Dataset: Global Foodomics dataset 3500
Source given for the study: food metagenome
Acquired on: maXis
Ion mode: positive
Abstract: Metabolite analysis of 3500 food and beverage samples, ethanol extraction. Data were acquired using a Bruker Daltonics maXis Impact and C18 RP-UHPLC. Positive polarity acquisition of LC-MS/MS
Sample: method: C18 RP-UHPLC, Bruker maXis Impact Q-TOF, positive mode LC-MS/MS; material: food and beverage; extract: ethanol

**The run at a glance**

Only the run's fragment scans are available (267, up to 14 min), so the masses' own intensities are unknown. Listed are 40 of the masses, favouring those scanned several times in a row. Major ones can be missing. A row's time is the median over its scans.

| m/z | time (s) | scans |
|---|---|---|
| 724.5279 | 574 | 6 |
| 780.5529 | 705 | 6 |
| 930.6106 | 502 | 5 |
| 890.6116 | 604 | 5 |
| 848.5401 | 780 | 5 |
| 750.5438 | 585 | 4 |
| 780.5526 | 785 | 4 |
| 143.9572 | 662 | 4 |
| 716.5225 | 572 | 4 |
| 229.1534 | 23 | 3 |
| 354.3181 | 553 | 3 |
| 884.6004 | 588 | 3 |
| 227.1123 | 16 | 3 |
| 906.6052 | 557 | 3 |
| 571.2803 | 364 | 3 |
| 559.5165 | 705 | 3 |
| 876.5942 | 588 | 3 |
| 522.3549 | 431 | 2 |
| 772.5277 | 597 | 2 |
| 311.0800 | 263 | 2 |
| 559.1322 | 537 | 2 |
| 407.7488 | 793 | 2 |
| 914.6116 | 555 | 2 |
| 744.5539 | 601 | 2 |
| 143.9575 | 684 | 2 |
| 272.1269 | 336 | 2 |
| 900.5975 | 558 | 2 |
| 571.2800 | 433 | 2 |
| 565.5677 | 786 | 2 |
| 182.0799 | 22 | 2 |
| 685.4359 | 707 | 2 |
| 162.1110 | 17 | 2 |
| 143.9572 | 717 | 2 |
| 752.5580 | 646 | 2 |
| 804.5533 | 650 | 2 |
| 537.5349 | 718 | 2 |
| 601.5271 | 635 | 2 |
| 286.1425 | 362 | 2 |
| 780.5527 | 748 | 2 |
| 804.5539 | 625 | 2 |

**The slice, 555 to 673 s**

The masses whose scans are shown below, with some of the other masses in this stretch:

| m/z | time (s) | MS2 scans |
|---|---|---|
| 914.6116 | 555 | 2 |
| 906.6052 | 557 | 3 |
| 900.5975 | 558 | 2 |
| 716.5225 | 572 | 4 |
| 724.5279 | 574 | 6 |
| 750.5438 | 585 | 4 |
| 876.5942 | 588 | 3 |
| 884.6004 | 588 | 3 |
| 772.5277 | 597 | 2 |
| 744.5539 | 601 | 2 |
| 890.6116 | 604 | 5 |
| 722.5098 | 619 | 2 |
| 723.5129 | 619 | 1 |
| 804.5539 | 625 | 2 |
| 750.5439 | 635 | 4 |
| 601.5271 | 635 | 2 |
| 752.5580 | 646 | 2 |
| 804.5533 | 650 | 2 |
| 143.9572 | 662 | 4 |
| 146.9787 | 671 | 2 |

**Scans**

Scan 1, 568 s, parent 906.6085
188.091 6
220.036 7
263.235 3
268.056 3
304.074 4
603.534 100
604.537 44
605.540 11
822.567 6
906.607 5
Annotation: Peaks explained: 603.534 C39H71O4+, 188.091 C8H14NO4+. Tentatively CCCCCC=CCC=CCCCCCCCC(=O)OC(COC(=O)CCCCCCCCCCCCCCCCC)COP(=O)(O)OCCNCC1(O)OCC(O)C(O)C1O or a related isomer (C47H88NO13P, [M+H]+). Likely class: Glycerophospholipids.
Possible structures for C47H88NO13P [M+H]+ (probability):
  CCCCCC=CCC=CCCCCCCCC(=O)OC(COC(=O)CCCCCCCCCCCCCCCCC)COP(=O)(O)OCCNCC1(O)OCC(O)C(O)C1O, p=0.29
  something else, p=0.71

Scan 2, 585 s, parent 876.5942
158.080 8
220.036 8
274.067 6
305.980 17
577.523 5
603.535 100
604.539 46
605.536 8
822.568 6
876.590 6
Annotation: Peaks explained: 603.535 C39H71O4+, 158.080 C7H12NO3+. Ion formula probably C46H87NO12P+.

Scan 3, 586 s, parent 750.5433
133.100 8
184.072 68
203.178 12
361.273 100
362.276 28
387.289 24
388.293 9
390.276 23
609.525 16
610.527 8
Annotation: The ion is C43H77NO7P+. Likely class: Glycerophospholipids.

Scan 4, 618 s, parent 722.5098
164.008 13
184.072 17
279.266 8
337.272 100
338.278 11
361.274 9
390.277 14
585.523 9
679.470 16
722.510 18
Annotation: Assigned product ions: 679.470 C37H69NaO7P+, 585.523 C37H70NaO3+. Ion C39H74NNaO7P+, likely [M+Na]+ of C39H74NO7P; structure open. Likely class: Glycerophospholipids.

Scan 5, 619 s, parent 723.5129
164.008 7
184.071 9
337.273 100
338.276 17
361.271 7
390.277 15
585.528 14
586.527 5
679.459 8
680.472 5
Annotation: Tentatively the lipid PE O-34:3 (C39H74NO7P, [M+Na]+). The selected precursor is its M+1 isotope peak.

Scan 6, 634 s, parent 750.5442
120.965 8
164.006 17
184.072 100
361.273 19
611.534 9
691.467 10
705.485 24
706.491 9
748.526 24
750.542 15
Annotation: Precursor loses C2H7N to 705.485, C3H9N to 691.467. Ion formula probably C41H78NNaO7P+. This ion alone may not settle the call.

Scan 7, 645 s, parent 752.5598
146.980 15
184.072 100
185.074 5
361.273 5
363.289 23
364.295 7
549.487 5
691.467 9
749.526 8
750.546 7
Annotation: Peaks explained: 549.487 C35H65O4+, 363.289 C23H39O3+, 361.273 C23H37O3+. Ion C43H79NO7P+, likely [M+H]+ of C43H78NO7P; structure open. Likely class: Glycerophospholipids.

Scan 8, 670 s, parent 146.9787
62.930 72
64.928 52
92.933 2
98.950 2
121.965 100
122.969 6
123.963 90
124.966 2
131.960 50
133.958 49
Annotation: Likely inorganic or metal-containing ion.

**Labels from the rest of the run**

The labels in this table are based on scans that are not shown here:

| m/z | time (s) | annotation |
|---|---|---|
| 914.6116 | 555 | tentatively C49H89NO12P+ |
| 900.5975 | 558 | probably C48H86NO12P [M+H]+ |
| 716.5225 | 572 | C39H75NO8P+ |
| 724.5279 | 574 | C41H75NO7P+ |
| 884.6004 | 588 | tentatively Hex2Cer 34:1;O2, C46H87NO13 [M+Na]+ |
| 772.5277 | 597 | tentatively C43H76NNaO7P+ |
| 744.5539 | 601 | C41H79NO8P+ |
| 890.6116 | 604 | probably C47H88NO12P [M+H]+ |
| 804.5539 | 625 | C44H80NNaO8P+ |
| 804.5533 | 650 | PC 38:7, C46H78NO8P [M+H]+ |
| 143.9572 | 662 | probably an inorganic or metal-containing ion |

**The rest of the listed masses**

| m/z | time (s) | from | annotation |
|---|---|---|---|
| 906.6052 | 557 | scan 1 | tentatively CCCCCC=CCC=CCCCCCCCC(=O)OC(COC(=O)CCCCCCCCCCCCCCCCC)COP(=O)(O)OCCNCC1(O)OCC(O)C(O)C1O or an isomer, C47H88NO13P [M+H]+ |
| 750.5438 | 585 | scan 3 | C43H77NO7P+ |
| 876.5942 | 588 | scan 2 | tentatively C46H87NO12P+ |
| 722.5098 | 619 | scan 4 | probably C39H74NO7P [M+Na]+ |
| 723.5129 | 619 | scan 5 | perhaps an isotope peak of C39H74NNaO7P+ |
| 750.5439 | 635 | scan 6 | tentatively C41H78NNaO7P+ |
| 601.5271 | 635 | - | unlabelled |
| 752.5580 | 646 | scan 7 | probably C43H78NO7P [M+H]+ |
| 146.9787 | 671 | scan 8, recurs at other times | probably an inorganic or metal-containing ion (perhaps background, or a peak's tail) |